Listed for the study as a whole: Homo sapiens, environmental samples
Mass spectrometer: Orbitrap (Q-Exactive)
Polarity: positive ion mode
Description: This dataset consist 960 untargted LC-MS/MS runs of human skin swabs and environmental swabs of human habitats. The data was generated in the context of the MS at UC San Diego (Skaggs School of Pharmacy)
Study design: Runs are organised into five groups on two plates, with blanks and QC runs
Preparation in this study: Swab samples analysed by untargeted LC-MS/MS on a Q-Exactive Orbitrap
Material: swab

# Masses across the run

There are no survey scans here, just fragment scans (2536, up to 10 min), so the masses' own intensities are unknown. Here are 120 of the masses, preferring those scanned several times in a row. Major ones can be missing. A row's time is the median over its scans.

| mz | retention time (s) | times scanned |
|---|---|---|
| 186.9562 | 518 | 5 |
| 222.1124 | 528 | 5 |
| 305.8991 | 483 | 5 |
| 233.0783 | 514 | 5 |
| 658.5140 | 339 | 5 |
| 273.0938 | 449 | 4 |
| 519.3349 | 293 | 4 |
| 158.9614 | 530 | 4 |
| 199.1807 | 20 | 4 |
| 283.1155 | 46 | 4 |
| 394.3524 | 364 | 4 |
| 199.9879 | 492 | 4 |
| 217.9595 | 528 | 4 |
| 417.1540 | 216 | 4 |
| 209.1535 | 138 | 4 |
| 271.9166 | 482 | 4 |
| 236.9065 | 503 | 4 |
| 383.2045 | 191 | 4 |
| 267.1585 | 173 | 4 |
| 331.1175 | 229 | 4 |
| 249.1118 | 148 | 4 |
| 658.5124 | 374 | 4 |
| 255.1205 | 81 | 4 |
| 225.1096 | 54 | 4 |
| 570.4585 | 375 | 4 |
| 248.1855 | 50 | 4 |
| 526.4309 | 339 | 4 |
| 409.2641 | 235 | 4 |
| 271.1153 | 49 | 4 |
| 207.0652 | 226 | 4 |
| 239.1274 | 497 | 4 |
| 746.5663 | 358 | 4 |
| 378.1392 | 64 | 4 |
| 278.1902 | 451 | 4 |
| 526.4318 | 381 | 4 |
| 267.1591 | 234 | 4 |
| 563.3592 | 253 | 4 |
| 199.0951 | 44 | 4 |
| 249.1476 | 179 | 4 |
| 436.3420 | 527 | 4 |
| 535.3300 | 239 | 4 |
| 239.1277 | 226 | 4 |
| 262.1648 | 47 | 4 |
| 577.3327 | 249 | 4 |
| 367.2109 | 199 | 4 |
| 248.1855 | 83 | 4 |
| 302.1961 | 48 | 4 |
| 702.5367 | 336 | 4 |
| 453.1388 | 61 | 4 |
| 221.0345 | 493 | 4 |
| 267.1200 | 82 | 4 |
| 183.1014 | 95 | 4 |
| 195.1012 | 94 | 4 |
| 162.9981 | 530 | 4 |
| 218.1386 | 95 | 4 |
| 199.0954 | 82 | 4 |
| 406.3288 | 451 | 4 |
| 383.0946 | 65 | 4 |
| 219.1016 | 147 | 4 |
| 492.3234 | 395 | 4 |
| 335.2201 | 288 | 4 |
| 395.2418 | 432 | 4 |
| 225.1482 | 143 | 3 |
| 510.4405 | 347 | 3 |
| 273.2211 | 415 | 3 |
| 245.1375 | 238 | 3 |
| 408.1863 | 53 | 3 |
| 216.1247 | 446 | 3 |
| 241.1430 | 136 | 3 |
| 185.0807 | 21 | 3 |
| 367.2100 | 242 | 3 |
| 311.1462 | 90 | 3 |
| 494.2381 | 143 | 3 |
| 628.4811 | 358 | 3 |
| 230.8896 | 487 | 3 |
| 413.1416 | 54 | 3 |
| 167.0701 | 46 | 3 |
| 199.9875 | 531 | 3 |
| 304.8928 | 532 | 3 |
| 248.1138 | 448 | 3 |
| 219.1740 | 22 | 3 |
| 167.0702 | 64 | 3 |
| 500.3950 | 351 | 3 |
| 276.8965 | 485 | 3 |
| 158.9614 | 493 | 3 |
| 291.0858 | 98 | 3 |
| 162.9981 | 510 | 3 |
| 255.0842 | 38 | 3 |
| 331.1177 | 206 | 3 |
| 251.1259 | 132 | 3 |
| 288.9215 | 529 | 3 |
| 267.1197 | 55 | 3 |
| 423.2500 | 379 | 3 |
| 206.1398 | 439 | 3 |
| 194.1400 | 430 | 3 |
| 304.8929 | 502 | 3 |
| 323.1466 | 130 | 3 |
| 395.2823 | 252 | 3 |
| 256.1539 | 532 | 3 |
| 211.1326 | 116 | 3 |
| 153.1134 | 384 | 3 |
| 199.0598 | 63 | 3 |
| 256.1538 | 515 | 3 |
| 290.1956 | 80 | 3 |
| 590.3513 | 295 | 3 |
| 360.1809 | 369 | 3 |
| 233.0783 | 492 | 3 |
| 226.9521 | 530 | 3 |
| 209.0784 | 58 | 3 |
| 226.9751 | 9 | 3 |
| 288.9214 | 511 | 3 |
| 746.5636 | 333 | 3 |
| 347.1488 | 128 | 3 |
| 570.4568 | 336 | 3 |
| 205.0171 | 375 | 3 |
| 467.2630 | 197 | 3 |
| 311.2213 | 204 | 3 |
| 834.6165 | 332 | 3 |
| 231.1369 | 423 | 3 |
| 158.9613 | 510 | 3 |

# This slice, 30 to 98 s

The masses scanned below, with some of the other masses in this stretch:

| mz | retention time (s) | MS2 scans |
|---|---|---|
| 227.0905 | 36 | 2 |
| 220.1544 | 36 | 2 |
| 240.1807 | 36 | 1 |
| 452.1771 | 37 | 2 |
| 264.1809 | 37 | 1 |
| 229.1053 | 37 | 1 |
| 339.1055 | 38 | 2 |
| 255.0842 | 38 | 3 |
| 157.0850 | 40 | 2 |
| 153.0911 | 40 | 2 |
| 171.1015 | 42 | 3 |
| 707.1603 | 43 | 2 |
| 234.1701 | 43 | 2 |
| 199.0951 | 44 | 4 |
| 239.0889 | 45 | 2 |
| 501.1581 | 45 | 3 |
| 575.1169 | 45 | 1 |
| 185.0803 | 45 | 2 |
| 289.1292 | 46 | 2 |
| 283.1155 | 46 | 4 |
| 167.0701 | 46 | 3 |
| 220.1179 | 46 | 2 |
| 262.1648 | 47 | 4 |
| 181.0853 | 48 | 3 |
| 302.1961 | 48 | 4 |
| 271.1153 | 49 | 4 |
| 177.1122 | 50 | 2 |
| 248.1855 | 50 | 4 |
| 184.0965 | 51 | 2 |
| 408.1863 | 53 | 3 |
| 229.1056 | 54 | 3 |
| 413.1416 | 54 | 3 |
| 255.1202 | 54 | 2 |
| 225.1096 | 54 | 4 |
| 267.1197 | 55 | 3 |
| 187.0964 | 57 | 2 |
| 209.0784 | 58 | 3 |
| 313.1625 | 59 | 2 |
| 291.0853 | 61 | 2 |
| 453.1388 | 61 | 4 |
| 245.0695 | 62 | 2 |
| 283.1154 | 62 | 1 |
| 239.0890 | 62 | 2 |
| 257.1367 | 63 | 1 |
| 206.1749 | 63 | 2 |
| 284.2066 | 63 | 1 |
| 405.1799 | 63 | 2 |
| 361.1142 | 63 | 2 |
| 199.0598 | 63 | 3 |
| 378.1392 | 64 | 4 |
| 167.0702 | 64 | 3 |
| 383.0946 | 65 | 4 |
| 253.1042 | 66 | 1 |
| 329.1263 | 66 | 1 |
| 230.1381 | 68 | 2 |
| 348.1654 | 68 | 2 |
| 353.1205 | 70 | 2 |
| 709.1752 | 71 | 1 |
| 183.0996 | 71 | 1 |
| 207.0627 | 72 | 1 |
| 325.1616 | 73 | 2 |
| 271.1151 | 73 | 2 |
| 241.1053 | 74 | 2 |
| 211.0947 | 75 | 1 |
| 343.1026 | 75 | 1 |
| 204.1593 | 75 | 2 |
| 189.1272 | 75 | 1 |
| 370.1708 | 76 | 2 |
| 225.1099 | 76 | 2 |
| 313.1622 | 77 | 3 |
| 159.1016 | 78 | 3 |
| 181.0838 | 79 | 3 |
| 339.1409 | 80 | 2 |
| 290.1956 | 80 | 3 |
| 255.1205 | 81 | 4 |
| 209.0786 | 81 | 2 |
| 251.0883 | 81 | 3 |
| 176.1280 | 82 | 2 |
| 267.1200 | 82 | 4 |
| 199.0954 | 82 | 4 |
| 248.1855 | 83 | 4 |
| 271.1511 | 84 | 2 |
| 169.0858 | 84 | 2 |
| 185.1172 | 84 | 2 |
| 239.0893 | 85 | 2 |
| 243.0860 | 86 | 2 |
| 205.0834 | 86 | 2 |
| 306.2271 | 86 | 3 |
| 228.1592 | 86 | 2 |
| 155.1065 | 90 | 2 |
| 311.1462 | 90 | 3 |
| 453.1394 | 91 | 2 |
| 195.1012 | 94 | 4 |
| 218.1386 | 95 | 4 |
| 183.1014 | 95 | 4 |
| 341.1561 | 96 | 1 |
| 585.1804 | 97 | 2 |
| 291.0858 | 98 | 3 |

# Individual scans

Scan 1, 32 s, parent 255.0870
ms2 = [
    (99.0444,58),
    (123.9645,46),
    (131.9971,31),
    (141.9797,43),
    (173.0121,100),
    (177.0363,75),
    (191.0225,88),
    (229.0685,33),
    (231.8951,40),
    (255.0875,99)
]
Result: Ion formula probably C12H15O6+. A better scan would help confirm this. Much of the strong signal is not assigned to this ion.

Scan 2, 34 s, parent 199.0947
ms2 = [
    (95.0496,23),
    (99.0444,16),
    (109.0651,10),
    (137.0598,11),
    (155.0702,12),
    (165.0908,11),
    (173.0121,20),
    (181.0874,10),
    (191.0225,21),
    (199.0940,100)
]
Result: Small ions: 155.0702 C8H11O3+. No confident formula. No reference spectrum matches.

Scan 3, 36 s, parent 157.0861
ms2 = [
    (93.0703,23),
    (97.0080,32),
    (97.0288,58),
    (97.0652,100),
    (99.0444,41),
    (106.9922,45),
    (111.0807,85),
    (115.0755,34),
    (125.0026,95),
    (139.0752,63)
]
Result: Composition C8H13O3+; not identified further. A better scan would help confirm this. Estimated probability 0.97.
Fragment ions: 93.0703 C7H9+ (CH2O2 + H2O lost); 97.0288 C5H5O2+ (C3H8O lost); 97.0652 C6H9O+ (C2H4O2 lost); 99.0444 C5H7O2+ (C3H6O lost); 111.0807 C7H11O+ (CH2O2 lost); 115.0755 C6H11O2+ (C2H2O lost); 139.0752 C8H11O2+ (H2O lost)

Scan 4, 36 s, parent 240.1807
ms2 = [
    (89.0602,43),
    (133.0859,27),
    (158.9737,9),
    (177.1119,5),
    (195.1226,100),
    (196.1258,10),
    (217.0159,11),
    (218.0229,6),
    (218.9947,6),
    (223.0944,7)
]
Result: Likely 3,6,9,12-Tetraoxatetradecan-1-ol, CCOCCOCCOCCOCCO (C10H22O5, [M+NH4]+). Estimated probability 0.70. Class: Organooxygen compounds.
Fragment ions: 89.0602 C4H9O2+; 177.1119 C8H17O4+; 195.1226 C8H19O5+ (C2H7N lost)
Chance of each structure for C10H22O5 [M+NH4]+: 3,6,9,12-Tetraoxatetradecan-1-ol, CCOCCOCCOCCOCCO (0.70); not listed (0.30)

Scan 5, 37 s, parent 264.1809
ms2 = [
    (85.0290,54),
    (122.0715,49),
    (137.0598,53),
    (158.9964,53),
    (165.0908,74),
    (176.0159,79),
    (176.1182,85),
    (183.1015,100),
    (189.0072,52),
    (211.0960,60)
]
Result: Ion formula probably C12H26NO5+. This ion alone may not settle the call.

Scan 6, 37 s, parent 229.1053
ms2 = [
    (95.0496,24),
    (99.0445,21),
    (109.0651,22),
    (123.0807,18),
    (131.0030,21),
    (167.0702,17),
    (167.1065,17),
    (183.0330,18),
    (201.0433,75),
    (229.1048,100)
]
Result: No confident formula. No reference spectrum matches.

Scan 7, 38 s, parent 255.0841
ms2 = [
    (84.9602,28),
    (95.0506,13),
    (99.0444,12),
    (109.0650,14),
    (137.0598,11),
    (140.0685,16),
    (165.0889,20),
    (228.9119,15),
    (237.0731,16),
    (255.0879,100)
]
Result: Losses from the precursor: H2O to 237.0731. Small ions: 109.0650 C7H9O+, 99.0444 C5H7O2+. No confident formula. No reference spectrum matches.

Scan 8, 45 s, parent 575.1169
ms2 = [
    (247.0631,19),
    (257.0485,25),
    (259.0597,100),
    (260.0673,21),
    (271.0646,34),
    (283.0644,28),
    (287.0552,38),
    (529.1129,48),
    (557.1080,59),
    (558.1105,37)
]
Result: Losses from the precursor: H2O to 557.1080, CH2O2 to 529.1129. Tentative formulas, best first: C25H24ClN4O10+, score 0.11. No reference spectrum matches.

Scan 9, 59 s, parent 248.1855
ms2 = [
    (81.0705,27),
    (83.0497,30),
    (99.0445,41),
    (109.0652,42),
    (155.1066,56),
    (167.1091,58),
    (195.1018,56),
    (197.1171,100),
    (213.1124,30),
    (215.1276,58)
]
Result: C12H26NO4+; most likely C12H22O4 as [M+NH4]+. No structure assigned. Much of the strong signal is not assigned to this ion.

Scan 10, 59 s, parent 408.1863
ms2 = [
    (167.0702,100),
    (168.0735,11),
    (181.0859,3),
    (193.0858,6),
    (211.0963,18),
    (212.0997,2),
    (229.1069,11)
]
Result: [M+NH4]+ of C17H26O10; a weak lead is COc1cc(CC(O)CO)cc(OC)c1OC1OC(CO)C(O)C(O)C1O or something close to it. Estimated probability 0.53.
Fragment ions: 167.0702 C9H11O3+; 193.0858 C11H13O3+; 211.0963 C11H15O4+; 229.1069 C11H17O5+

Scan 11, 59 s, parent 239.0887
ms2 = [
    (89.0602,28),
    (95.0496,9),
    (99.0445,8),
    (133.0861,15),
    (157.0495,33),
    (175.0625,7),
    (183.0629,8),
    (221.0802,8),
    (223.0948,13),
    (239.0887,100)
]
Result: Ion formula probably C10H16NaO5+. Estimated probability 0.82.
Fragment ions: 89.0602 C4H9O2+; 95.0496 C6H7O+; 99.0445 C5H7O2+; 157.0495 C7H9O4+ (C3H7NaO lost); 183.0629 C7H12NaO4+ (C3H4O lost); 239.0887 C10H16NaO5+ precursor

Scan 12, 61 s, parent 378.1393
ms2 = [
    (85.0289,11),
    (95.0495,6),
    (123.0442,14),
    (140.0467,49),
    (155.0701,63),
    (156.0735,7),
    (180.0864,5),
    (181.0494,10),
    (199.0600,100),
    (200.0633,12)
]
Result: Glucosyringic acid, COc1cc(C(=O)O)cc(OC)c1OC1OC(CO)C(O)C(O)C1O or a close isomer (C15H20O10, [M+NH4]+). Estimated probability 0.94. Class: Tannins.
Fragment ions: 85.0289 C4H5O2+; 95.0495 C6H7O+; 123.0442 C7H7O2+; 140.0467 C7H8O3+•; 155.0701 C8H11O3+; 180.0864 C6H14NO5+; 181.0494 C9H9O4+; 199.0600 C9H11O5+
Chance of each structure for C15H20O10 [M+NH4]+: Glucosyringic acid, COc1cc(C(=O)O)cc(OC)c1OC1OC(CO)C(O)C(O)C1O (0.40); Benzoic acid + 1O, 2MeO, O-Hex, COc1cc(C(=O)OC2OC(CO)C(O)C(O)C2O)cc(OC)c1O (0.12); not listed (0.48)

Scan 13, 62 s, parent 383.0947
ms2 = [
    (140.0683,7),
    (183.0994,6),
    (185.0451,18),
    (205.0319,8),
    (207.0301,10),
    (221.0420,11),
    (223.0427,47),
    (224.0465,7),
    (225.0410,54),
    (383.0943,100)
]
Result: Comes out with scan 12, and the two masses fit one molecule, C15H20O10, as [M+NH4]+ there and [M+Na]+ here. So this ion is probably C15H20NaO10+.
Fragment ions: 183.0994 C8H16NaO3+; 185.0451 C8H9O5+; 205.0319 C5H10NaO7+; 221.0420 C9H10NaO5+; 223.0427 C5H12NaO8+; 383.0943 C15H20NaO10+ precursor

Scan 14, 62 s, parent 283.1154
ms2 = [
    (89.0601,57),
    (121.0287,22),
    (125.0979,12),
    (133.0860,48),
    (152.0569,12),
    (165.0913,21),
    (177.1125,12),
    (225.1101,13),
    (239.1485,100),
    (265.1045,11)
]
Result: Losses from the precursor: H2O to 265.1045. Small ions: 89.0601 C4H9O2+. Commonly read as 89.0601 (polyethylene glycol unit), though other structures fit. No confident formula. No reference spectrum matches.

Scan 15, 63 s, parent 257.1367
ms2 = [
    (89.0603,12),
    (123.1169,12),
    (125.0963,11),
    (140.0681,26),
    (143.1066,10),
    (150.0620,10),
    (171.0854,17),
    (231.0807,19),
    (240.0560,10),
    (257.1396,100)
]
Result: Small ions: 143.1066 C8H15O2+, 123.1169 C9H15+, 89.0603 C4H9O2+. Commonly read as 89.0603 (polyethylene glycol unit), though other structures fit. No confident formula. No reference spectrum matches.

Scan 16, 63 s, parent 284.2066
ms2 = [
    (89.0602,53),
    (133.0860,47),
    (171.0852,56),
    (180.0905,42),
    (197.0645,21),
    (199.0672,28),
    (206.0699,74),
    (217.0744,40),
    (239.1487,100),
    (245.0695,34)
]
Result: Composition C12H30NO6+; not identified further. A better scan would help confirm this.

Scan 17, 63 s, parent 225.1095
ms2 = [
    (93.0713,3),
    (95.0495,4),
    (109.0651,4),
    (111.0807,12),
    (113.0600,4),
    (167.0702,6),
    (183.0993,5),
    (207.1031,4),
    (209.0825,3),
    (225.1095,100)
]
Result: Ion formula probably C10H18NaO4+. A better scan would help confirm this. Estimated probability 0.83.
Fragment ions: 95.0495 C6H7O+; 109.0651 C7H9O+; 111.0807 C7H11O+; 113.0600 C6H9O2+; 183.0993 C8H16NaO3+ (C2H2O lost); 225.1095 C10H18NaO4+ precursor

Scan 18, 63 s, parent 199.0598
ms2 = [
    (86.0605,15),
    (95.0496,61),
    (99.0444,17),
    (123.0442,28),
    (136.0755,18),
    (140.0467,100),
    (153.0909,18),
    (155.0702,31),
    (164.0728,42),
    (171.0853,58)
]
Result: [M+H]+ of C9H10O5; a weak lead is Syringic acid, COc1cc(C(=O)O)cc(OC)c1O or something close to it. Estimated probability 0.52. Class: Benzene and substituted derivatives.
Fragment ions: 95.0496 C6H7O+; 99.0444 C5H7O2+; 123.0442 C7H7O2+ (C2H4O3 lost); 140.0467 C7H8O3+•; 155.0702 C8H11O3+ (CO2 lost)
Chance of each structure for C9H10O5 [M+H]+: Syringic acid, COc1cc(C(=O)O)cc(OC)c1O (0.33); 3-Hydroxy-4,5-dimethoxybenzoic acid, COc1cc(C(=O)O)cc(O)c1OC (0.16); not listed (0.51)

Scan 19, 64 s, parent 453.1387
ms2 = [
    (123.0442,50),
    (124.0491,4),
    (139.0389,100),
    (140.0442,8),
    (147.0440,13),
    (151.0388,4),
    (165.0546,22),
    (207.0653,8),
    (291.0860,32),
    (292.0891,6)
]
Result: [M+H]+ of C21H24O11; a weak lead is Catechin 7-O-glucopyranoside, OCC1OC(Oc2cc(O)c3c(c2)OC(c2ccc(O)c(O)c2)C(O)C3)C(O)C(O)C1O or something close to it. Estimated probability 0.50.
Fragment ions: 123.0442 C7H7O2+; 139.0389 C7H7O3+; 147.0440 C9H7O2+; 165.0546 C9H9O3+; 207.0653 C11H11O4+; 291.0860 C15H15O6+

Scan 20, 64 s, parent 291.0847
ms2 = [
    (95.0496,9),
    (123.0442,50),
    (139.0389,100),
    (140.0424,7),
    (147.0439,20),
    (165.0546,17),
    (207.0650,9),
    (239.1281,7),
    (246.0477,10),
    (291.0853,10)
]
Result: Ion formula probably C15H15O6+. Estimated probability 0.80.
Fragment ions: 95.0496 C6H7O+; 123.0442 C7H7O2+; 139.0389 C7H7O3+; 147.0439 C9H7O2+; 165.0546 C9H9O3+; 207.0650 C11H11O4+ (C4H4O2 lost); 291.0853 C15H15O6+ precursor

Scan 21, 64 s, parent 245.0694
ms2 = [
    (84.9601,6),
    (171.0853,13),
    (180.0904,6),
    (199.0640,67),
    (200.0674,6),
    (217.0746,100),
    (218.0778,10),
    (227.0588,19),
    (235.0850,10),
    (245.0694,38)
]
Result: Reads as metal adduct ion. Estimated probability 0.85.

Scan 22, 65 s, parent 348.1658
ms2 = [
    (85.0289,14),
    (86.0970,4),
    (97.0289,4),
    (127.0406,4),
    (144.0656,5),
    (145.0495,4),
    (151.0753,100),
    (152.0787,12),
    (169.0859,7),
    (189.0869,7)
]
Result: Likely COc1cc(CCO)ccc1OC1OC(CO)C(O)C(O)C1O or a close isomer (C15H22O8, [M+NH4]+). Estimated probability 0.78. Class: Organooxygen compounds.
Fragment ions: 85.0289 C4H5O2+; 97.0289 C5H5O2+; 145.0495 C6H9O4+; 151.0753 C9H11O2+; 169.0859 C9H13O3+
Chance of each structure for C15H22O8 [M+NH4]+: COc1cc(CCO)ccc1OC1OC(CO)C(O)C(O)C1O (0.12); COc1cc(CCOC2OC(CO)C(O)C(O)C2O)ccc1O (0.08); COc1ccc(CCO)cc1OC1OC(CO)C(O)C(O)C1O (in silico) (0.03); not listed (0.77)

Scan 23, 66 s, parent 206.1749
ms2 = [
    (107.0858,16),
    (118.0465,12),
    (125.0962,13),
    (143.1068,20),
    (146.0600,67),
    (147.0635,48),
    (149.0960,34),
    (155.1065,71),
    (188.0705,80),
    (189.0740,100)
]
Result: Ion formula probably C10H24NO3+. Much of the strong signal is not assigned to this ion.

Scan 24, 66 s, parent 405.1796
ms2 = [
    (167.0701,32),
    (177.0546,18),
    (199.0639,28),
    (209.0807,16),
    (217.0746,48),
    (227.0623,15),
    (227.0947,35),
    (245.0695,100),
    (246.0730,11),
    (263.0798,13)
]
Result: Tentative formulas, best first: C16H29N4O6S+, score 0.17. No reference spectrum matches.

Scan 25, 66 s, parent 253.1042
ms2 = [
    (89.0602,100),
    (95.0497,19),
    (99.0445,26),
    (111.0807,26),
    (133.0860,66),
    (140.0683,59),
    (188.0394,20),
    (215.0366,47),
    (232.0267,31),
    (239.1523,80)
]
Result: Ion formula probably C11H18NaO5+. A better scan would help confirm this.

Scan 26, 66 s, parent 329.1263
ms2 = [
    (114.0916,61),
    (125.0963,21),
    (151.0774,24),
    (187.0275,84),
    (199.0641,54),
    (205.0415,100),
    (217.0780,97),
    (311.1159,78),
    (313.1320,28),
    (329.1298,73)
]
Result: Losses from the precursor: H2O to 311.1159. Small ions: 114.0916 C6H12NO+. Tentative formulas, best first: C15H22ClN2O4+, score 0.09. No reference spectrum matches.

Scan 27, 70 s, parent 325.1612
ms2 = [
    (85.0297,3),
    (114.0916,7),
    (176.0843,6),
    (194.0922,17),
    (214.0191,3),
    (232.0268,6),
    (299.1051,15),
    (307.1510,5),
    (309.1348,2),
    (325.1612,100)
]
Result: Ion formula probably C15H26NaO6+. A better scan would help confirm this.

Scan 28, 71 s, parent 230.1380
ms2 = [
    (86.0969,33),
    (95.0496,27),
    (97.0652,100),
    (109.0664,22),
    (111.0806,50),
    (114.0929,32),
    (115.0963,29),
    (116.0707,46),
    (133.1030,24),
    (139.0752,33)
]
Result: Ion formula probably C11H20NO4+. Estimated probability 0.79.
Fragment ions: 95.0496 C6H7O+; 97.0652 C6H9O+; 111.0806 C7H11O+; 139.0752 C8H11O2+ (C3H9NO2 lost)

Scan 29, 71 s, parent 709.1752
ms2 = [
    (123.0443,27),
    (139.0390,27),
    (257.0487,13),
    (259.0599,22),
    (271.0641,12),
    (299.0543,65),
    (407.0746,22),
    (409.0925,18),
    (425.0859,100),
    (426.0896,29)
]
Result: [M+H]+ of C35H32O16; a weak lead is Epicatechin-(2alpha->7,4alpha->8)-epicatechin 3-arabinoside, Oc1cc(O)c2c(c1)OC1(c3ccc(O)c(O)c3)Oc3cc(O)c4c(c3C2C1OC1OCC(O)C(O)C1O)OC(c1ccc(O)c(O)c1)C(O)C4 or something close to it. Estimated probability 0.52. Class: Flavonoids.
Fragment ions: 123.0443 C7H7O2+; 139.0390 C7H7O3+; 259.0599 C14H11O5+; 299.0543 C16H11O6+; 407.0746 C22H15O8+; 409.0925 C22H17O8+; 425.0859 C22H17O9+
Chance of each structure for C35H32O16 [M+H]+: Epicatechin-(2alpha->7,4alpha->8)-epicatechin 3-arabinoside, Oc1cc(O)c2c(c1)OC1(c3ccc(O)c(O)c3)Oc3cc(O)c4c(c3C2C1OC1OCC(O)C(O)C1O)OC(c1ccc(O)c(O)c1)C(O)C4 (0.41); Oc1cc(O)c2c(c1)OC1(c3ccc(O)c(O)c3)Oc3cc(O)c4c(c3C2C1O)OC(c1ccc(O)c(O)c1)C(OC1OCC(O)C(O)C1O)C4 (in silico) (0.06); not listed (0.53)

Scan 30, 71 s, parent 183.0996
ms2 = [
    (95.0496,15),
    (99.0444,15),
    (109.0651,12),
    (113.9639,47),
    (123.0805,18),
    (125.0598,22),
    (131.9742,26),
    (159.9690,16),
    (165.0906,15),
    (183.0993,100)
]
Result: Small ions: 125.0598 C7H9O2+, 109.0651 C7H9O+. No confident formula. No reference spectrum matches.

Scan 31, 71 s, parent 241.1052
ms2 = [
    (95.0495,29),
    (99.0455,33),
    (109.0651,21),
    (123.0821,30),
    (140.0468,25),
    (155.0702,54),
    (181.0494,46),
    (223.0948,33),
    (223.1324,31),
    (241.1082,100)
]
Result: Losses from the precursor: H2O to 223.0948. Small ions: 155.0702 C8H11O3+. No confident formula. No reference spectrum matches.

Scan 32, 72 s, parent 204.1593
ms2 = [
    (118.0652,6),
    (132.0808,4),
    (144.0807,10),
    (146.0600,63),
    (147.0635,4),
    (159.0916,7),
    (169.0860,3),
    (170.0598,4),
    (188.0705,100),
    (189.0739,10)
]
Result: Ion formula probably C10H22NO3+. A better scan would help confirm this. Much of the strong signal is not assigned to this ion.

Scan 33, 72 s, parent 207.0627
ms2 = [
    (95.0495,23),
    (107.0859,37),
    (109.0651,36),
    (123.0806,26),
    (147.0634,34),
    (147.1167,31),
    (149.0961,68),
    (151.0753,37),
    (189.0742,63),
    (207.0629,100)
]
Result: Composition C9H12NaO4+; not identified further. This ion alone may not settle the call.

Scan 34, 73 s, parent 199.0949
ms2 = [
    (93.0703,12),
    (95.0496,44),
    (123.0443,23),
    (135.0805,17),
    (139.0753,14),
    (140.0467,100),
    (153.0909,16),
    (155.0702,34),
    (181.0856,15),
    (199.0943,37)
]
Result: Losses from the precursor: H2O to 181.0856. Small ions: 155.0702 C8H11O3+, 123.0443 C7H7O2+. No confident formula. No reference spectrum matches.

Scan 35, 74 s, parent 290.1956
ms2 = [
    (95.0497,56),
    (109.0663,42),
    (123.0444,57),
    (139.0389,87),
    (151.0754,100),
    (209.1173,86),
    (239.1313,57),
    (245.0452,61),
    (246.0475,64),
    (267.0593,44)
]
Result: Ion formula probably C14H28NO5+.

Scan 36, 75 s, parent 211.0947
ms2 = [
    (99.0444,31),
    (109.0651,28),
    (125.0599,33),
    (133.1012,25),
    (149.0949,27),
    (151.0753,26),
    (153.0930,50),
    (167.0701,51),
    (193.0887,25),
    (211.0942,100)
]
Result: Ion formula probably C9H16NaO4+. The call may need more than this one scan.

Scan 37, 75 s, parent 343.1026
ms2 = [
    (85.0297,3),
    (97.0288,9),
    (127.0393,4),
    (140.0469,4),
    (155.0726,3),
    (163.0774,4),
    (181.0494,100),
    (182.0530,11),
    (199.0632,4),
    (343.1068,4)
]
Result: [M+H-H2O]+ of C15H20O10; a weak lead is COc1cc(C(=O)OCC2OC(O)C(O)C(O)C2O)cc(OC)c1O or something close to it. A better scan would help confirm this. Estimated probability 0.61.
Fragment ions: 97.0288 C5H5O2+; 127.0393 C6H7O3+; 181.0494 C9H9O4+

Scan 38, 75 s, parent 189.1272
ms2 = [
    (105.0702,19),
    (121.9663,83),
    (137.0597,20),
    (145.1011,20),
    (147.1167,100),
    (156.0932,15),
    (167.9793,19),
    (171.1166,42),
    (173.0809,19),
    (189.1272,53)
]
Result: Composition C13H17O+; not identified further. A better scan would help confirm this. Estimated probability 0.92.
Fragment ions: 105.0702 C8H9+ (C5H8O lost); 145.1011 C11H13+ (C2H4O lost); 147.1167 C11H15+ (C2H2O lost); 156.0932 C12H12+•; 171.1166 C13H15+ (H2O lost); 189.1272 C13H17O+ precursor

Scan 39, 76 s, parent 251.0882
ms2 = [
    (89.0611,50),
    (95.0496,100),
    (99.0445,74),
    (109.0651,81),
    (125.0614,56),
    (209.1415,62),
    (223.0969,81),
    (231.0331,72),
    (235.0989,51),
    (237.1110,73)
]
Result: Ion formula probably C11H16NaO5+. This ion alone may not settle the call.

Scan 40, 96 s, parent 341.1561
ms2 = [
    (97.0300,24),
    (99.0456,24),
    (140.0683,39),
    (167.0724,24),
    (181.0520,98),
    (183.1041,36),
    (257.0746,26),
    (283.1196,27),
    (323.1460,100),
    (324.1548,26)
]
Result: Losses from the precursor: H2O to 323.1460. No confident formula. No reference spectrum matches.

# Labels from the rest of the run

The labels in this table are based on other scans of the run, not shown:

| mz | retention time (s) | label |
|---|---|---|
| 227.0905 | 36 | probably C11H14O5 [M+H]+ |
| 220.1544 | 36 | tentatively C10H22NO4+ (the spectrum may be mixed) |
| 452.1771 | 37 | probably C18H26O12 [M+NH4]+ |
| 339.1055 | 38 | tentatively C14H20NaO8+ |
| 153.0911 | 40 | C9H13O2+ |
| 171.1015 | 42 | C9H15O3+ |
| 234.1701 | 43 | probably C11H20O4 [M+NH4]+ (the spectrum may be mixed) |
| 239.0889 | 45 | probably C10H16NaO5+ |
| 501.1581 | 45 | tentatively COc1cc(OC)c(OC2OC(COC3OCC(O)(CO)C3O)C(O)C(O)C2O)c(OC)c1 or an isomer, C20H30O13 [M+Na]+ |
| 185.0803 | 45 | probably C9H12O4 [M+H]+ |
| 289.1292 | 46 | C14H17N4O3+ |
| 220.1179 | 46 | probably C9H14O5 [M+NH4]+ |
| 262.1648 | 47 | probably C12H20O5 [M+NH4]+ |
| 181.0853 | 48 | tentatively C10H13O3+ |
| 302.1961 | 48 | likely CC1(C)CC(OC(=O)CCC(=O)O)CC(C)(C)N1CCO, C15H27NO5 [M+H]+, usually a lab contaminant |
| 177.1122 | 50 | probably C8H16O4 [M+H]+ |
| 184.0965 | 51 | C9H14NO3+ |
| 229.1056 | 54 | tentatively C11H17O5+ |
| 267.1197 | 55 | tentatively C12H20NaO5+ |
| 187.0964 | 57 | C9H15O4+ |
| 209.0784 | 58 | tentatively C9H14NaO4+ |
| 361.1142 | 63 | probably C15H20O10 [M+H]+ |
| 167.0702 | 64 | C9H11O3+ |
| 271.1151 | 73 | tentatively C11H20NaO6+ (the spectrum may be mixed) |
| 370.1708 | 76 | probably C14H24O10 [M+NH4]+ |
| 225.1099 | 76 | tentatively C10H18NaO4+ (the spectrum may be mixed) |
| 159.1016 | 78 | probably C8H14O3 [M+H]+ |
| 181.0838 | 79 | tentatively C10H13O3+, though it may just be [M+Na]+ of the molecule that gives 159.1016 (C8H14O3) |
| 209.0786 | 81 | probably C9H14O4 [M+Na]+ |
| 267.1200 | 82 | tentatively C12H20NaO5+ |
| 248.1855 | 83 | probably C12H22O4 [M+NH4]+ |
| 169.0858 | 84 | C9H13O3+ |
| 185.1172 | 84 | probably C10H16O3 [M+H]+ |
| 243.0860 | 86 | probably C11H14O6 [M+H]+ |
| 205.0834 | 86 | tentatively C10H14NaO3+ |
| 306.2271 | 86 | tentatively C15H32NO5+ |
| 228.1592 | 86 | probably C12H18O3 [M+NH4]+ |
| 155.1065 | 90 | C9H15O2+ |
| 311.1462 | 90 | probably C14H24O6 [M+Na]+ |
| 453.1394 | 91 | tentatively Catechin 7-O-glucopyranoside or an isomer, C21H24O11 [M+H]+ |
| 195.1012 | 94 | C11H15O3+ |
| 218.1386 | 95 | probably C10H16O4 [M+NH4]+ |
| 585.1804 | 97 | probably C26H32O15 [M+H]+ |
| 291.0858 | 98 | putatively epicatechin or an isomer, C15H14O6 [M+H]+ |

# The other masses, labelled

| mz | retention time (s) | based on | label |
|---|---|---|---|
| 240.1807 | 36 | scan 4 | likely 3,6,9,12-Tetraoxatetradecan-1-ol, C10H22O5 [M+NH4]+, usually a lab contaminant |
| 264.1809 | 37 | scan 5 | tentatively C12H26NO5+ |
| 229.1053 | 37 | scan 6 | unknown |
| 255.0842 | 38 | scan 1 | tentatively C12H15O6+ (the spectrum may be mixed) |
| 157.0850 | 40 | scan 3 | probably C8H13O3+ |
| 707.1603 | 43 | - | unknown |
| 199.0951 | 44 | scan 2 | unknown |
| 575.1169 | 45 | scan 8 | unknown |
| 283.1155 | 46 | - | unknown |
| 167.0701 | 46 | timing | probably [M+H-H2O]+ of the molecule that gives 185.0803 (C9H12O4) |
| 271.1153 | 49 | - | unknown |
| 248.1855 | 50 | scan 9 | probably C12H22O4 [M+NH4]+ (the spectrum may be mixed) |
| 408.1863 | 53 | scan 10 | tentatively COc1cc(CC(O)CO)cc(OC)c1OC1OC(CO)C(O)C(O)C1O or an isomer, C17H26O10 [M+NH4]+ |
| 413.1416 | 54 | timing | probably [M+Na]+ of the molecule that gives 408.1863 (tentatively COc1cc(CC(O)CO)cc(OC)c1OC1OC(CO)C(O)C(O)C1O or an isomer) |
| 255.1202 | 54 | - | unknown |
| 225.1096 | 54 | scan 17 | tentatively C10H18NaO4+ |
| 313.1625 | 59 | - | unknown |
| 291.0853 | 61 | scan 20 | tentatively C15H15O6+ |
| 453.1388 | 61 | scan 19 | tentatively Catechin 7-O-glucopyranoside or an isomer, C21H24O11 [M+H]+ |
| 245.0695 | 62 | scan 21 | probably a metal adduct ion |
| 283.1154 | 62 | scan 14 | unknown |
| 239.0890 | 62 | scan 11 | tentatively C10H16NaO5+ |
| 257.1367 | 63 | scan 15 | unknown |
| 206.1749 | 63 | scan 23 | tentatively C10H24NO3+ (the spectrum may be mixed) |
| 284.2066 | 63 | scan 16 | probably C12H30NO6+ |
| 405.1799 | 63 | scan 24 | unknown |
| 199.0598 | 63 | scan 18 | tentatively Syringic acid or an isomer, C9H10O5 [M+H]+ |
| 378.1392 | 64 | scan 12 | Glucosyringic acid or an isomer, C15H20O10 [M+NH4]+ |
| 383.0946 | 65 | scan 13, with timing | probably [M+Na]+ of the molecule that gives 378.1392 (Glucosyringic acid or an isomer) |
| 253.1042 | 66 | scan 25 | tentatively C11H18NaO5+ |
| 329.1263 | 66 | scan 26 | unknown |
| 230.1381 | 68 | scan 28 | tentatively C11H20NO4+ |
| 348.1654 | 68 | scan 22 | likely COc1cc(CCO)ccc1OC1OC(CO)C(O)C(O)C1O or an isomer, C15H22O8 [M+NH4]+ |
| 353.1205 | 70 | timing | probably [M+Na]+ of the molecule that gives 348.1654 (likely COc1cc(CCO)ccc1OC1OC(CO)C(O)C(O)C1O or an isomer) |
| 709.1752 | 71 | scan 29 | tentatively Epicatechin-(2alpha->7,4alpha->8)-epicatechin 3-arabinoside or an isomer, C35H32O16 [M+H]+ |
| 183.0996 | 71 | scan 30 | unknown |
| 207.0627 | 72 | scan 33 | probably C9H12NaO4+ |
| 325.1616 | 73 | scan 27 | tentatively C15H26NaO6+ |
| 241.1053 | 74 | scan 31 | unknown |
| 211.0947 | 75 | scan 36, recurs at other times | tentatively C9H16NaO4+ (perhaps background, or a peak's tail) |
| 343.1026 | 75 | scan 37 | tentatively COc1cc(C(=O)OCC2OC(O)C(O)C(O)C2O)cc(OC)c1O or an isomer, C15H20O10 [M+H-H2O]+ |
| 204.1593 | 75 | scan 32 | tentatively C10H22NO3+ (the spectrum may be mixed) |
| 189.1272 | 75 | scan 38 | probably C13H17O+ |
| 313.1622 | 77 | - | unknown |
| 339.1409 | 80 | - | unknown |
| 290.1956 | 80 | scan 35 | tentatively C14H28NO5+ |
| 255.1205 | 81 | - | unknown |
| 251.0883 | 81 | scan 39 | tentatively C11H16NaO5+ |
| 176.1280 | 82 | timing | probably [M+NH4]+ of the molecule that gives 159.1016 (C8H14O3) |
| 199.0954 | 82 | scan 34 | unknown |
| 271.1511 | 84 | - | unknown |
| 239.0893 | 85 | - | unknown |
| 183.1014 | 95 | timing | probably [M+H-H2O]+ of the molecule that gives 218.1386 (C10H16O4) |
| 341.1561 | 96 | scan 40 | unknown |

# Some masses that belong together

- At 45 s, 2 masses probably come from one molecule, C9H12O4: 185.0803 [M+H]+ and 167.0701 [M+H-H2O]+.
- At 53 s, 2 masses probably come from one molecule, tentatively COc1cc(CC(O)CO)cc(OC)c1OC1OC(CO)C(O)C(O)C1O or an isomer (C17H26O10): 408.1863 [M+NH4]+ and 413.1416 [M+Na]+.
- At 64 s, 2 masses probably come from one molecule, Glucosyringic acid or an isomer (C15H20O10): 378.1392 [M+NH4]+ and 383.0946 [M+Na]+.
- At 68 s, 2 masses probably come from one molecule, likely COc1cc(CCO)ccc1OC1OC(CO)C(O)C(O)C1O or an isomer (C15H22O8): 348.1654 [M+NH4]+ and 353.1205 [M+Na]+.
- At 78 s, 2 masses probably come from one molecule, C8H14O3: 159.1016 [M+H]+ and 176.1280 [M+NH4]+.
- At 95 s, 2 masses probably come from one molecule, C10H16O4: 218.1386 [M+NH4]+ and 183.1014 [M+H-H2O]+.